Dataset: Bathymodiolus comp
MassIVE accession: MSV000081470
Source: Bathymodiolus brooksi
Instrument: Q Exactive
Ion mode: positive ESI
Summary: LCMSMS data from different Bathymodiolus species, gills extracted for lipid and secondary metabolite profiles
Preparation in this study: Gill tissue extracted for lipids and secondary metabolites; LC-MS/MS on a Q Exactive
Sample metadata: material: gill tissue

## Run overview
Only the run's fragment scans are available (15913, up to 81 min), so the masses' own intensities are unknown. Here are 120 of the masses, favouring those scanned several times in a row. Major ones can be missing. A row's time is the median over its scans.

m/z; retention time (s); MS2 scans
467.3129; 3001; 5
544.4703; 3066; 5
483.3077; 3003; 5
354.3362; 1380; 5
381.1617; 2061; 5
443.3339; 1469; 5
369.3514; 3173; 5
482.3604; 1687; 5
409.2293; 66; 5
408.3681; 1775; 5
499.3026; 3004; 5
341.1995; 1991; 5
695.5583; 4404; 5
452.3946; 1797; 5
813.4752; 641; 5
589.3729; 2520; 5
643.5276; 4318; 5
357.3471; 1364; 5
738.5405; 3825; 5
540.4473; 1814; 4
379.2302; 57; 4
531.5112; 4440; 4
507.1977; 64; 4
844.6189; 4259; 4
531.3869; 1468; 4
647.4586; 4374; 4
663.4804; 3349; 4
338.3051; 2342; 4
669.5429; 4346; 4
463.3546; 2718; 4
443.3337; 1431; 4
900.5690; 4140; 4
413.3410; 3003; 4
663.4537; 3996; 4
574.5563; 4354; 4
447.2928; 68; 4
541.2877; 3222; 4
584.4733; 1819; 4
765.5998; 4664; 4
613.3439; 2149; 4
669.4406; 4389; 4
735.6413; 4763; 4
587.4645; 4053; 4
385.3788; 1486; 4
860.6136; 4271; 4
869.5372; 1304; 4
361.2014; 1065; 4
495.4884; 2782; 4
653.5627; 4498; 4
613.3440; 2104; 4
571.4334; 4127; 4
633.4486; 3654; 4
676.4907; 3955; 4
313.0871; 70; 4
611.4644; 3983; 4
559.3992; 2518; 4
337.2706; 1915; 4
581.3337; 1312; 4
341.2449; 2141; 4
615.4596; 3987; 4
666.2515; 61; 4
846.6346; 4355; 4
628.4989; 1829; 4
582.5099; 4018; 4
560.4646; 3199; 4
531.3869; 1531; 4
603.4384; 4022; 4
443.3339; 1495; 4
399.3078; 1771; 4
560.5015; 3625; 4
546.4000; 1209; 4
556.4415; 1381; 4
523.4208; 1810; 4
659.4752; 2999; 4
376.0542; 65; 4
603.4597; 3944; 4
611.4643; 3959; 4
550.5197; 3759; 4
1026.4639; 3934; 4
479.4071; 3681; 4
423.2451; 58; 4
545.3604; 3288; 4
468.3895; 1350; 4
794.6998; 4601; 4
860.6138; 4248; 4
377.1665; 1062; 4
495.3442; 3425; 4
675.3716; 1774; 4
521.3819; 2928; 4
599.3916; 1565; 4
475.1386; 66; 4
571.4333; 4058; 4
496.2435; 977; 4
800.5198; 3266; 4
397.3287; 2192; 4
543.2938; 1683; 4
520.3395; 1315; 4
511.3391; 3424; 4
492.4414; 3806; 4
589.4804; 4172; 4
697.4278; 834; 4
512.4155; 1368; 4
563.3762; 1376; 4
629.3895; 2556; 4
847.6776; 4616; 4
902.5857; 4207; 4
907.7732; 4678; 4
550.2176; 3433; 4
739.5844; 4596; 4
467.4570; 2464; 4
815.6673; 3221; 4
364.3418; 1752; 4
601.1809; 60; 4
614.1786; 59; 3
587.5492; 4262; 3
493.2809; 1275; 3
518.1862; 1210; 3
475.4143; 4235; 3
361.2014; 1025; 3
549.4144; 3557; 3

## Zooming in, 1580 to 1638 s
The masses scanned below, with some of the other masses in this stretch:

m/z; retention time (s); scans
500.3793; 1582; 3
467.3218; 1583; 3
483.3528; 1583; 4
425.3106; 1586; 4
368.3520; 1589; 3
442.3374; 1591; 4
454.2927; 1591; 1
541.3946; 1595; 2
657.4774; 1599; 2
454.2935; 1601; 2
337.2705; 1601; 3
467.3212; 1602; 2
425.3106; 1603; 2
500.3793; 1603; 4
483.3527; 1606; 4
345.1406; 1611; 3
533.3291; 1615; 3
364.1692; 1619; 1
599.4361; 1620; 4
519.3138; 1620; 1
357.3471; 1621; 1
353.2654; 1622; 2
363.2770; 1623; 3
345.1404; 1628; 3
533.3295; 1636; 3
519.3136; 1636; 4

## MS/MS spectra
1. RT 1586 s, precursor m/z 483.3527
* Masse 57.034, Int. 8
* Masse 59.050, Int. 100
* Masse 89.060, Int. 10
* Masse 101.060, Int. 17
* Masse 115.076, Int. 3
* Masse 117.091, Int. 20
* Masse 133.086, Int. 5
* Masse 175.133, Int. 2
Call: Neutral formula C24H50O9 ([M+H]+); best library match PPG (8), SMILES CC(O)COC(C)COC(C)COC(C)COC(C)COC(C)COC(C)COC(C)CO. (Organic oxygen compounds / Organooxygen compounds).
Peaks:
  175.133 C9H19O3+
  117.091 C6H13O2+
  115.076 C6H11O2+
  59.050 C3H7O+
  57.034 C3H5O+

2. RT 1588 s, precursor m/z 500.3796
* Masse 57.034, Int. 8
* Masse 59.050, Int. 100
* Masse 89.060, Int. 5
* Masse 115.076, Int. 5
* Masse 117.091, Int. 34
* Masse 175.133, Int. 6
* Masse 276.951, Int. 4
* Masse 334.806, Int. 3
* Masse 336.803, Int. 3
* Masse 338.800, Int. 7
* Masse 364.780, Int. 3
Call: PPG (8), CC(O)COC(C)COC(C)COC(C)COC(C)COC(C)COC(C)COC(C)CO or a close isomer (C24H50O9, [M+NH4]+). (p = 0.97). Class: Organooxygen compounds.
Structure candidates for C24H50O9 [M+NH4]+, most likely first:
  PPG (8), CC(O)COC(C)COC(C)COC(C)COC(C)COC(C)COC(C)COC(C)CO: 37%
  CC(O)COC(C)COC(C)COC(C)COCC(C)OCC(C)OCC(C)OCC(C)O: 10%
  other: 53%
Peaks:
  175.133 C9H19O3+
  117.091 C6H13O2+
  115.076 C6H11O2+
  89.060 C4H9O2+
  59.050 C3H7O+
  57.034 C3H5O+

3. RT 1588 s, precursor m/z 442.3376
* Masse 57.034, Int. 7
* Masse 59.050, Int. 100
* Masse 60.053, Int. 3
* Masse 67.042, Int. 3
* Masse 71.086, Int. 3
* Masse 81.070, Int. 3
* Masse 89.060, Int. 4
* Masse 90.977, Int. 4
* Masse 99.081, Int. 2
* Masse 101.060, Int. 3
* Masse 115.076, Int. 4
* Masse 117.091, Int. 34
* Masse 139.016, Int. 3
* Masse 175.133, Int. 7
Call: PPG (7), CC(O)COC(C)COC(C)COC(C)COC(C)COC(C)COC(C)CO or a close isomer (C21H44O8, [M+NH4]+). (p = 0.93). Class: Organooxygen compounds.
Structure candidates for C21H44O8 [M+NH4]+, most likely first:
  PPG (7), CC(O)COC(C)COC(C)COC(C)COC(C)COC(C)COC(C)CO: 34%
  CC(O)COCC(C)OCC(C)OCC(C)OCC(C)OCC(C)OCC(C)O: 6%
  other: 60%
Peaks:
  175.133 C9H19O3+
  117.091 C6H13O2+
  89.060 C4H9O2+
  59.050 C3H7O+
  57.034 C3H5O+

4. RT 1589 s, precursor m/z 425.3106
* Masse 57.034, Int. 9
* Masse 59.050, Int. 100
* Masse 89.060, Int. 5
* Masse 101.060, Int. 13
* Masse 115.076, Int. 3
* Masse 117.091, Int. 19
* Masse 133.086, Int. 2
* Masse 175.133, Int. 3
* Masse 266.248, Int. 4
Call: [M+H]+ of PPG (7) (C21H44O8); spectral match. CC(O)COC(C)COC(C)COC(C)COC(C)COC(C)COC(C)CO. (Organic oxygen compounds / Organooxygen compounds).
Peaks:
  175.133 C9H19O3+
  117.091 C6H13O2+
  115.076 C6H11O2+
  89.060 C4H9O2+
  59.050 C3H7O+
  57.034 C3H5O+

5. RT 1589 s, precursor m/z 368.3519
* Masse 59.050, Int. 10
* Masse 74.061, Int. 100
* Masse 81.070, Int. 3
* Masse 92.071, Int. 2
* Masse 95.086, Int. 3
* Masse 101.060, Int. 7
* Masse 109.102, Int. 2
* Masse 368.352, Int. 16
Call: Level 3: related to the [M+H]+ ion of Ala-C20:0, CCCCCCCCCCCCCCCCCCCC(=O)NC(C)C(=O)O, with -O (-15.9949 Da). That gives C23H45NO2 ([M+H]+). The formula is firmer than the structure.
Peaks:
  368.352 precursor
  109.102 C8H13+
  95.086 C7H11+
  81.070 C6H9+
  74.061 C3H8NO+

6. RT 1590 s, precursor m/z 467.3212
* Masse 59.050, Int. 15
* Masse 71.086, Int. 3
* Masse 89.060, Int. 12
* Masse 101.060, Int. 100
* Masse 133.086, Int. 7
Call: Composition C23H47O9+; not identified further. (p = 0.98).
Peaks:
  133.086 C6H13O3+
  101.060 C5H9O2+
  89.060 C4H9O2+
  59.050 C3H7O+

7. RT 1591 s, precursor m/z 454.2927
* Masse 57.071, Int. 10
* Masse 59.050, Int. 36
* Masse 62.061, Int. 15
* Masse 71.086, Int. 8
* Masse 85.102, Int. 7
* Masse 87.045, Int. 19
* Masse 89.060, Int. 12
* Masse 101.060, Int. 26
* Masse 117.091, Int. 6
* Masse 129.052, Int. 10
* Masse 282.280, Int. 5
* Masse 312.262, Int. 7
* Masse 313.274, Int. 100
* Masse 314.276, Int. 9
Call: Level 3: LPE 16:0 | C21H44NO7P | [M+H]+.
Peaks:
  282.280 C18H36NO+ (C3H9O6P lost)
  117.091 C6H13O2+
  101.060 C5H9O2+
  89.060 C4H9O2+
  87.045 C4H7O2+
  85.102 C6H13+
  71.086 C5H11+
  62.061 C2H8NO+
  59.050 C3H7O+
  57.071 C4H9+

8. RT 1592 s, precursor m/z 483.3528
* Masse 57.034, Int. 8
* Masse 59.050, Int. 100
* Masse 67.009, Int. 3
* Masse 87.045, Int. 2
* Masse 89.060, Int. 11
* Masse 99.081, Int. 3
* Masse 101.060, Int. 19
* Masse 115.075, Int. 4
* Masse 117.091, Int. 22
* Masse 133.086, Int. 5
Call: PPG (8), CC(O)COC(C)COC(C)COC(C)COC(C)COC(C)COC(C)COC(C)CO or a close isomer (C24H50O9, [M+H]+). (p = 0.95). Class: Organooxygen compounds.
Structure candidates for C24H50O9 [M+H]+, most likely first:
  PPG (8), CC(O)COC(C)COC(C)COC(C)COC(C)COC(C)COC(C)COC(C)CO: 44%
  other: 56%
Peaks:
  133.086 C6H13O3+
  117.091 C6H13O2+
  101.060 C5H9O2+
  89.060 C4H9O2+
  59.050 C3H7O+
  57.034 C3H5O+

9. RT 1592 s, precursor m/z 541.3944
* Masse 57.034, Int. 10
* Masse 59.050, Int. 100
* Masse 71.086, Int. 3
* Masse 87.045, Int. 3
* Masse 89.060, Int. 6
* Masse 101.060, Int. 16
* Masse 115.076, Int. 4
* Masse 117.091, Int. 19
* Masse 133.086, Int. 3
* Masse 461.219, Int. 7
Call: PPG (9), CC(O)COC(C)COC(C)COC(C)COC(C)COC(C)COC(C)COC(C)COC(C)CO or a close isomer (C27H56O10, [M+H]+). (p = 0.92). Class: Organooxygen compounds.
Structure candidates for C27H56O10 [M+H]+, most likely first:
  PPG (9), CC(O)COC(C)COC(C)COC(C)COC(C)COC(C)COC(C)COC(C)COC(C)CO: 46%
  other: 54%
Peaks:
  117.091 C6H13O2+
  115.076 C6H11O2+
  101.060 C5H9O2+
  89.060 C4H9O2+
  59.050 C3H7O+
  57.034 C3H5O+

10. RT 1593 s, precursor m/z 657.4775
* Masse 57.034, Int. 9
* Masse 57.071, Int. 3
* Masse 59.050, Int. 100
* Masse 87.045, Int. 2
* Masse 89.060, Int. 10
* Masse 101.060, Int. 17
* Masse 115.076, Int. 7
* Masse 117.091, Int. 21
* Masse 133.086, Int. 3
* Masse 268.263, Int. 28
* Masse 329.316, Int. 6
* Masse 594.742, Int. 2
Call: C33H68O12, seen as [M+H]+; assigned to PPG (11), CC(O)COC(C)COC(C)COC(C)COC(C)COC(C)COC(C)COC(C)COC(C)COC(C)COC(C)CO. (p = 0.91). Class: Organooxygen compounds.
Structure candidates for C33H68O12 [M+H]+, most likely first:
  PPG (11), CC(O)COC(C)COC(C)COC(C)COC(C)COC(C)COC(C)COC(C)COC(C)COC(C)COC(C)CO: 91%
  other: 9%
Peaks:
  117.091 C6H13O2+
  115.076 C6H11O2+
  101.060 C5H9O2+
  89.060 C4H9O2+
  59.050 C3H7O+
  57.034 C3H5O+

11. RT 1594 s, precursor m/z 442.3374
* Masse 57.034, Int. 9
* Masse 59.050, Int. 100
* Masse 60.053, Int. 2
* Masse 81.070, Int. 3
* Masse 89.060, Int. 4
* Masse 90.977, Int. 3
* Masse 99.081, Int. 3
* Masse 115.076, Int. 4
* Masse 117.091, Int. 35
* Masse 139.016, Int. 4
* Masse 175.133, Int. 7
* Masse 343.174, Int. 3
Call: PPG (7), CC(O)COC(C)COC(C)COC(C)COC(C)COC(C)COC(C)CO or a close isomer (C21H44O8, [M+NH4]+). (p = 0.93). Class: Organooxygen compounds.
Structure candidates for C21H44O8 [M+NH4]+, most likely first:
  PPG (7), CC(O)COC(C)COC(C)COC(C)COC(C)COC(C)COC(C)CO: 34%
  CC(O)COCC(C)OCC(C)OCC(C)OCC(C)OCC(C)OCC(C)O: 6%
  other: 60%
Peaks:
  175.133 C9H19O3+
  117.091 C6H13O2+
  59.050 C3H7O+
  57.034 C3H5O+

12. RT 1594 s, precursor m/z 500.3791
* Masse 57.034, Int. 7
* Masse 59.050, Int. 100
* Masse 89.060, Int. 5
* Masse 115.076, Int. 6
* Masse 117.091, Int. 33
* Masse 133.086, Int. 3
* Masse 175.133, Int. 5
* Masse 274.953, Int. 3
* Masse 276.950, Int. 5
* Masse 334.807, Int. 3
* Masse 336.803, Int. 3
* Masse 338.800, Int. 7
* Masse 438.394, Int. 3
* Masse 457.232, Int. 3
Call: PPG (8), CC(O)COC(C)COC(C)COC(C)COC(C)COC(C)COC(C)COC(C)CO or a close isomer (C24H50O9, [M+NH4]+). (p = 0.97). Class: Organooxygen compounds.
Structure candidates for C24H50O9 [M+NH4]+, most likely first:
  PPG (8), CC(O)COC(C)COC(C)COC(C)COC(C)COC(C)COC(C)COC(C)CO: 36%
  CC(O)COC(C)COC(C)COC(C)COCC(C)OCC(C)OCC(C)OCC(C)O: 10%
  other: 54%
Peaks:
  175.133 C9H19O3+
  117.091 C6H13O2+
  115.076 C6H11O2+
  89.060 C4H9O2+
  59.050 C3H7O+
  57.034 C3H5O+

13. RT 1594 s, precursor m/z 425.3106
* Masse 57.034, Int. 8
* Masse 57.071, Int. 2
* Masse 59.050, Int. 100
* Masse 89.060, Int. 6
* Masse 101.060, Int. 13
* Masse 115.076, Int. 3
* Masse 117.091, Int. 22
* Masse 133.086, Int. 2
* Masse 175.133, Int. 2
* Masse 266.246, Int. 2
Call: Putatively PPG (7) (C21H44O8, [M+H]+): CC(O)COC(C)COC(C)COC(C)COC(C)COC(C)COC(C)CO. Belongs to Organooxygen compounds.
Peaks:
  175.133 C9H19O3+
  117.091 C6H13O2+
  115.076 C6H11O2+
  89.060 C4H9O2+
  59.050 C3H7O+
  57.034 C3H5O+

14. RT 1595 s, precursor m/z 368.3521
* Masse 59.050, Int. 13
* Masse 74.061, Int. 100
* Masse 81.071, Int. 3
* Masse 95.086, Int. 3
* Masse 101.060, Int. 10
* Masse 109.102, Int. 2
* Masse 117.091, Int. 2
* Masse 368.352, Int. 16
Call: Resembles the [M+H]+ spectrum of Ala-C20:0 (CCCCCCCCCCCCCCCCCCCC(=O)NC(C)C(=O)O, m/z 384.3472); the precursor differs by -O. Likely C23H45NO2, observed as [M+H]+. The link is tentative.
Peaks:
  368.352 precursor
  109.102 C8H13+
  95.086 C7H11+
  81.071 C6H9+
  74.061 C3H8NO+

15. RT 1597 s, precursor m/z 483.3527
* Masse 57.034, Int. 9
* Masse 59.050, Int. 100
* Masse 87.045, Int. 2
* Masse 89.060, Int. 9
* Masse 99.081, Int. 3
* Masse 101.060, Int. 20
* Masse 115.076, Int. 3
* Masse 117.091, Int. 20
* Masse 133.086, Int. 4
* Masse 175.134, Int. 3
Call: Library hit: PPG (8); C24H50O9; [M+H]+; CC(O)COC(C)COC(C)COC(C)COC(C)COC(C)COC(C)COC(C)CO. Belongs to Organooxygen compounds.
Peaks:
  175.134 C9H19O3+
  117.091 C6H13O2+
  115.076 C6H11O2+
  99.081 C6H11O+
  59.050 C3H7O+
  57.034 C3H5O+

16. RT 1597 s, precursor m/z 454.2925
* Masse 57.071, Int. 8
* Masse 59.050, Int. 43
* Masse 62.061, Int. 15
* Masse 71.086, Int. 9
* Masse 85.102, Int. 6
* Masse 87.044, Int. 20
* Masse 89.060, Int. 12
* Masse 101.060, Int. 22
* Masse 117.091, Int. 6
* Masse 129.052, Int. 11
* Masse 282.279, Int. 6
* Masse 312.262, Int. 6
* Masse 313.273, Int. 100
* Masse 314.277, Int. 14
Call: Lipid: LPE 16:0 (C21H44NO7P, [M+H]+).
Peaks:
  117.091 C6H13O2+
  101.060 C5H9O2+
  89.060 C4H9O2+
  87.044 C4H7O2+
  85.102 C6H13+
  71.086 C5H11+
  62.061 C2H8NO+
  59.050 C3H7O+
  57.071 C4H9+

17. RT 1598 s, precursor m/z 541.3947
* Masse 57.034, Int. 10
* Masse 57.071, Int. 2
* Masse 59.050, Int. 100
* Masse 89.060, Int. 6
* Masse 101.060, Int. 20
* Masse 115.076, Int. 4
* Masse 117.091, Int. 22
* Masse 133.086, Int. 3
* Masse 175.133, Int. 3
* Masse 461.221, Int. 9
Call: PPG (9), CC(O)COC(C)COC(C)COC(C)COC(C)COC(C)COC(C)COC(C)COC(C)CO or a close isomer (C27H56O10, [M+H]+). (p = 0.91). Class: Organooxygen compounds.
Structure candidates for C27H56O10 [M+H]+, most likely first:
  PPG (9), CC(O)COC(C)COC(C)COC(C)COC(C)COC(C)COC(C)COC(C)COC(C)CO: 46%
  other: 54%
Peaks:
  117.091 C6H13O2+
  101.060 C5H9O2+
  89.060 C4H9O2+
  59.050 C3H7O+
  57.034 C3H5O+

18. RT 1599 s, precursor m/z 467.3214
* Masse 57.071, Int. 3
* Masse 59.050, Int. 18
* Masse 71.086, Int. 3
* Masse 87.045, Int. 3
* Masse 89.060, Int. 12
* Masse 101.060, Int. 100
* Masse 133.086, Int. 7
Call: Composition C23H47O9+; not identified further. (p = 0.98).
Peaks:
  133.086 C6H13O3+
  101.060 C5H9O2+
  89.060 C4H9O2+
  59.050 C3H7O+

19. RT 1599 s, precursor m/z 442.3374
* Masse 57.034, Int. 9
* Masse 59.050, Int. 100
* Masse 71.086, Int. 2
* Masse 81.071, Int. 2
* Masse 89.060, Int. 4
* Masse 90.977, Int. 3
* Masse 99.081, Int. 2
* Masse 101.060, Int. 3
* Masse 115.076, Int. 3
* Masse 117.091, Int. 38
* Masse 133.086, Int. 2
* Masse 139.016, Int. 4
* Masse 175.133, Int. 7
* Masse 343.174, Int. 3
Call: PPG (7), CC(O)COC(C)COC(C)COC(C)COC(C)COC(C)COC(C)CO or a close isomer (C21H44O8, [M+NH4]+). (p = 0.93). Class: Organooxygen compounds.
Structure candidates for C21H44O8 [M+NH4]+, most likely first:
  PPG (7), CC(O)COC(C)COC(C)COC(C)COC(C)COC(C)COC(C)CO: 34%
  CC(O)COCC(C)OCC(C)OCC(C)OCC(C)OCC(C)OCC(C)O: 6%
  other: 60%
Peaks:
  175.133 C9H19O3+
  117.091 C6H13O2+
  59.050 C3H7O+
  57.034 C3H5O+

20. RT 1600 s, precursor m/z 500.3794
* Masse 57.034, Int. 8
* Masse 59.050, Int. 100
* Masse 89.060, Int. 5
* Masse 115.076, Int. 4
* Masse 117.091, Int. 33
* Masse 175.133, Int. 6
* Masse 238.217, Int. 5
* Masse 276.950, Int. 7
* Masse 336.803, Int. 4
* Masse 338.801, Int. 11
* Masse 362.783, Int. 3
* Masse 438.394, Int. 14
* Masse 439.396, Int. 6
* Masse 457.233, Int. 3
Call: PPG (8), CC(O)COC(C)COC(C)COC(C)COC(C)COC(C)COC(C)COC(C)CO or a close isomer (C24H50O9, [M+NH4]+). (p = 0.96). Class: Organooxygen compounds.
Structure candidates for C24H50O9 [M+NH4]+, most likely first:
  PPG (8), CC(O)COC(C)COC(C)COC(C)COC(C)COC(C)COC(C)COC(C)CO: 36%
  CC(O)COC(C)COC(C)COC(C)COCC(C)OCC(C)OCC(C)OCC(C)O: 10%
  other: 54%
Peaks:
  238.217 C15H28NO+
  175.133 C9H19O3+
  117.091 C6H13O2+
  115.076 C6H11O2+
  89.060 C4H9O2+
  59.050 C3H7O+
  57.034 C3H5O+

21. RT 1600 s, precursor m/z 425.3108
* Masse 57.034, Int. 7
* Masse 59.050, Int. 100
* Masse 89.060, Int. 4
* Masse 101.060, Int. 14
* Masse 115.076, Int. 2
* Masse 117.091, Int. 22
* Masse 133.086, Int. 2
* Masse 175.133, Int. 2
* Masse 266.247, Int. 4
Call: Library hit: PPG (7); C21H44O8; [M+H]+; OCC(C)OCC(C)OCC(C)OCC(C)OCC(C)OCC(C)OCC(C)O. Compound class: Organic oxygen compounds > Organooxygen compounds.
Peaks:
  175.133 C9H19O3+
  117.091 C6H13O2+
  115.076 C6H11O2+
  89.060 C4H9O2+
  59.050 C3H7O+
  57.034 C3H5O+

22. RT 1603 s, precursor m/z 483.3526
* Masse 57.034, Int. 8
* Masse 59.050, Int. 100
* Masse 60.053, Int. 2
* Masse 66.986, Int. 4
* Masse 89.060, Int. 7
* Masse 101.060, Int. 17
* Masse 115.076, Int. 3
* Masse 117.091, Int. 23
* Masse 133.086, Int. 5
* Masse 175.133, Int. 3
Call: Putatively PPG (8) (C24H50O9, [M+H]+): CC(O)COC(C)COC(C)COC(C)COC(C)COC(C)COC(C)COC(C)CO. Belongs to Organooxygen compounds.
Peaks:
  175.133 C9H19O3+
  117.091 C6H13O2+
  115.076 C6H11O2+
  59.050 C3H7O+
  57.034 C3H5O+

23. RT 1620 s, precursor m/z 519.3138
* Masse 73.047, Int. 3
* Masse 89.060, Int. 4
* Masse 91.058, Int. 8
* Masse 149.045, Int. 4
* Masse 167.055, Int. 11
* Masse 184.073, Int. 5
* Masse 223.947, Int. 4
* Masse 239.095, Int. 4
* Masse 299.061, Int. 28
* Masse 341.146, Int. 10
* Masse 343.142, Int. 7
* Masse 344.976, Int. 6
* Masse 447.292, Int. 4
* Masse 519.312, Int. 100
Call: Likely siloxane background ion. (p = 0.95)

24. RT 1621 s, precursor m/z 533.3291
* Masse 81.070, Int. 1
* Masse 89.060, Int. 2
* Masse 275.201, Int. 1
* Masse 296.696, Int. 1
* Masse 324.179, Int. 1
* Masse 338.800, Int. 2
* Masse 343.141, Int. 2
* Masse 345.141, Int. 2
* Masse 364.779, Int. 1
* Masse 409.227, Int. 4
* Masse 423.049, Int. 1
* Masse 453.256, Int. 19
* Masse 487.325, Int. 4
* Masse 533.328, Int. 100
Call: Losses from the precursor: CH2O2 to 487.325. Low-mass fragments fit 89.060 C4H9O2+, 81.070 C6H9+.

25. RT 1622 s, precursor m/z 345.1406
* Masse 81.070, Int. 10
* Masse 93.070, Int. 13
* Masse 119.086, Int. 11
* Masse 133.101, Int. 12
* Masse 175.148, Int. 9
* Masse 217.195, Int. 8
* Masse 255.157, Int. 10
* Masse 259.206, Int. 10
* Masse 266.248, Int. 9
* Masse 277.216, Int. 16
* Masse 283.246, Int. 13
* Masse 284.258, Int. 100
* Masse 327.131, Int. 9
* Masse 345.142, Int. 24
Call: Low-mass fragments fit 133.101 C10H13+, 119.086 C9H11+, 93.070 C7H9+, 81.070 C6H9+.

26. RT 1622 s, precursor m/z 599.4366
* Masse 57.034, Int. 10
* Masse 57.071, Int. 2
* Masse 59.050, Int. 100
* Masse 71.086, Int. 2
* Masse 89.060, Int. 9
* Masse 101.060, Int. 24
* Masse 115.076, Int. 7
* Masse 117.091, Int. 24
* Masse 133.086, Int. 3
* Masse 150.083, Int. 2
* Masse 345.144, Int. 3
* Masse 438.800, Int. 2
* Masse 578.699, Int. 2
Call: [M+H]+ of C30H62O11; a weak lead is CC(O)COC(C)COC(C)COC(C)COC(C)COCC(C)OCC(C)OCC(C)OCC(C)OCC(C)O or something close to it. (p = 0.52). Class: Organooxygen compounds.
Peaks:
  117.091 C6H13O2+
  115.076 C6H11O2+
  101.060 C5H9O2+
  89.060 C4H9O2+
  59.050 C3H7O+
  57.034 C3H5O+

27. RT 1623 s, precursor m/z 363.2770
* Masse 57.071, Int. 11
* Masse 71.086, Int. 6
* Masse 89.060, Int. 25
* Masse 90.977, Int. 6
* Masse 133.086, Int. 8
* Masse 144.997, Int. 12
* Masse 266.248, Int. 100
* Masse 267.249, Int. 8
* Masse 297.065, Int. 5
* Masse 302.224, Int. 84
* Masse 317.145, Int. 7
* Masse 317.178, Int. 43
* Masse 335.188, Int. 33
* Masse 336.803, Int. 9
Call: Low-mass fragments fit 133.086 C6H13O3+, 89.060 C4H9O2+, 71.086 C5H11+. Often a marker: 89.060 (polyethylene glycol unit); isomers are possible.

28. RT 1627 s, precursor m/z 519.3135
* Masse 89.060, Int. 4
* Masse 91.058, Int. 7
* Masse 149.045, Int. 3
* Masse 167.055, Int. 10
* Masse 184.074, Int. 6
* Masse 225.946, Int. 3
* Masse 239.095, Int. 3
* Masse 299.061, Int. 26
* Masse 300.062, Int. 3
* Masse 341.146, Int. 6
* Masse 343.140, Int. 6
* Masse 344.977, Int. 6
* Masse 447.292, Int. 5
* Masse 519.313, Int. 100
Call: Likely siloxane background ion. (p = 0.95)

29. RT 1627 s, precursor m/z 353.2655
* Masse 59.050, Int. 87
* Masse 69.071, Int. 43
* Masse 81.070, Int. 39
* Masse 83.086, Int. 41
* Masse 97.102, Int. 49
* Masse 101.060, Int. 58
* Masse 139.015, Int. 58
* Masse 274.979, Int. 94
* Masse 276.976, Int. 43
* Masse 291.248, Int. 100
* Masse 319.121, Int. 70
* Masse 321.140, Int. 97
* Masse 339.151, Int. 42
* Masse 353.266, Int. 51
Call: Best ion formula, uncertain: C19H38NaO4+. (p = 0.54).
Peaks:
  353.266 precursor
  101.060 C5H9O2+
  97.102 C7H13+
  83.086 C6H11+
  81.070 C6H9+
  69.071 C5H9+
  59.050 C3H7O+

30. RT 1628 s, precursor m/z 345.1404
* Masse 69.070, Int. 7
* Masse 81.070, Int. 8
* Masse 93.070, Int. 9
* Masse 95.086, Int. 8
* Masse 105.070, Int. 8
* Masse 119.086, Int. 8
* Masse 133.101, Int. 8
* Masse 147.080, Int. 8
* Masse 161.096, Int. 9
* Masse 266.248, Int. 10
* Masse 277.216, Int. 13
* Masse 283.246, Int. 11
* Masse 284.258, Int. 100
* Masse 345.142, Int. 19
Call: Best ion formula, uncertain: C12H25O11+. Possibly formed in the source.

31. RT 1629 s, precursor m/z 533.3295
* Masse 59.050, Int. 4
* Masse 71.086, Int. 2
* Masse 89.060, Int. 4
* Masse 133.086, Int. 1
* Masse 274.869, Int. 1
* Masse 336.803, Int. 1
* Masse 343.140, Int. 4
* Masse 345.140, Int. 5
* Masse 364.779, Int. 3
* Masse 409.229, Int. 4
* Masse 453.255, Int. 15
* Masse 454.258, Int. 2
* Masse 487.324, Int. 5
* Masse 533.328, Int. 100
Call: Low-mass fragments fit 89.060 C4H9O2+, 71.086 C5H11+, 59.050 C3H7O+. Often a marker: 89.060 (polyethylene glycol unit); isomers are possible.

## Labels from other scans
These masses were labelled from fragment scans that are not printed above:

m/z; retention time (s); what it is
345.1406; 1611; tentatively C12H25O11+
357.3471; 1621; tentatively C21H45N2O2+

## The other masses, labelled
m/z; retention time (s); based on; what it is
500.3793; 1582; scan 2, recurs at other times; PPG (8) or an isomer, C24H50O9 [M+NH4]+, usually a lab contaminant (perhaps background, or a peak's tail)
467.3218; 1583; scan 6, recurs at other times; C23H47O9+ (perhaps background, or a peak's tail)
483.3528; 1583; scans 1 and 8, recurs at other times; putatively PPG (8), C24H50O9 [M+H]+, usually a lab contaminant (perhaps background, or a peak's tail)
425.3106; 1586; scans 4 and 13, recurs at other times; putatively PPG (7), C21H44O8 [M+H]+, usually a lab contaminant (perhaps background, or a peak's tail)
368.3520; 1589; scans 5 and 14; probably C23H45NO2 [M+H]+
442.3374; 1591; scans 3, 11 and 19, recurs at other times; PPG (7) or an isomer, C21H44O8 [M+NH4]+, usually a lab contaminant (perhaps background, or a peak's tail)
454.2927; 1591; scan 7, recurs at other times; LPE 16:0, C21H44NO7P [M+H]+ (perhaps background, or a peak's tail)
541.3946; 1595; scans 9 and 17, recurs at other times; PPG (9) or an isomer, C27H56O10 [M+H]+, usually a lab contaminant (perhaps background, or a peak's tail)
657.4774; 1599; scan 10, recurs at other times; PPG (11), C33H68O12 [M+H]+, usually a lab contaminant (perhaps background, or a peak's tail)
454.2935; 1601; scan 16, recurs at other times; LPE 16:0, C21H44NO7P [M+H]+ (perhaps background, or a peak's tail)
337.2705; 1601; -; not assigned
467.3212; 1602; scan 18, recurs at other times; C23H47O9+ (perhaps background, or a peak's tail)
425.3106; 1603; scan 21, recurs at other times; putatively PPG (7), C21H44O8 [M+H]+, usually a lab contaminant (perhaps background, or a peak's tail)
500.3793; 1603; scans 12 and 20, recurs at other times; PPG (8) or an isomer, C24H50O9 [M+NH4]+, usually a lab contaminant (perhaps background, or a peak's tail)
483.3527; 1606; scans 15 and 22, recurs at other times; putatively PPG (8), C24H50O9 [M+H]+, usually a lab contaminant (perhaps background, or a peak's tail)
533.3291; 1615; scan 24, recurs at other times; not assigned (perhaps background, or a peak's tail)
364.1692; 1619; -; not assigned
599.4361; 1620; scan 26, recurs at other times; tentatively CC(O)COC(C)COC(C)COC(C)COC(C)COCC(C)OCC(C)OCC(C)OCC(C)OCC(C)O or an isomer, C30H62O11 [M+H]+, usually a lab contaminant (perhaps background, or a peak's tail)
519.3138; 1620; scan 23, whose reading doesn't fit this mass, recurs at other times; not assigned (perhaps background, or a peak's tail)
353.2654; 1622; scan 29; tentatively C19H38NaO4+
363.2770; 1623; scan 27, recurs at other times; not assigned (perhaps background, or a peak's tail)
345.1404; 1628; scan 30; tentatively C12H25O11+
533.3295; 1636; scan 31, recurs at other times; not assigned (perhaps background, or a peak's tail)
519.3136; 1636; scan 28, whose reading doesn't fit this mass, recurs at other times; not assigned (perhaps background, or a peak's tail)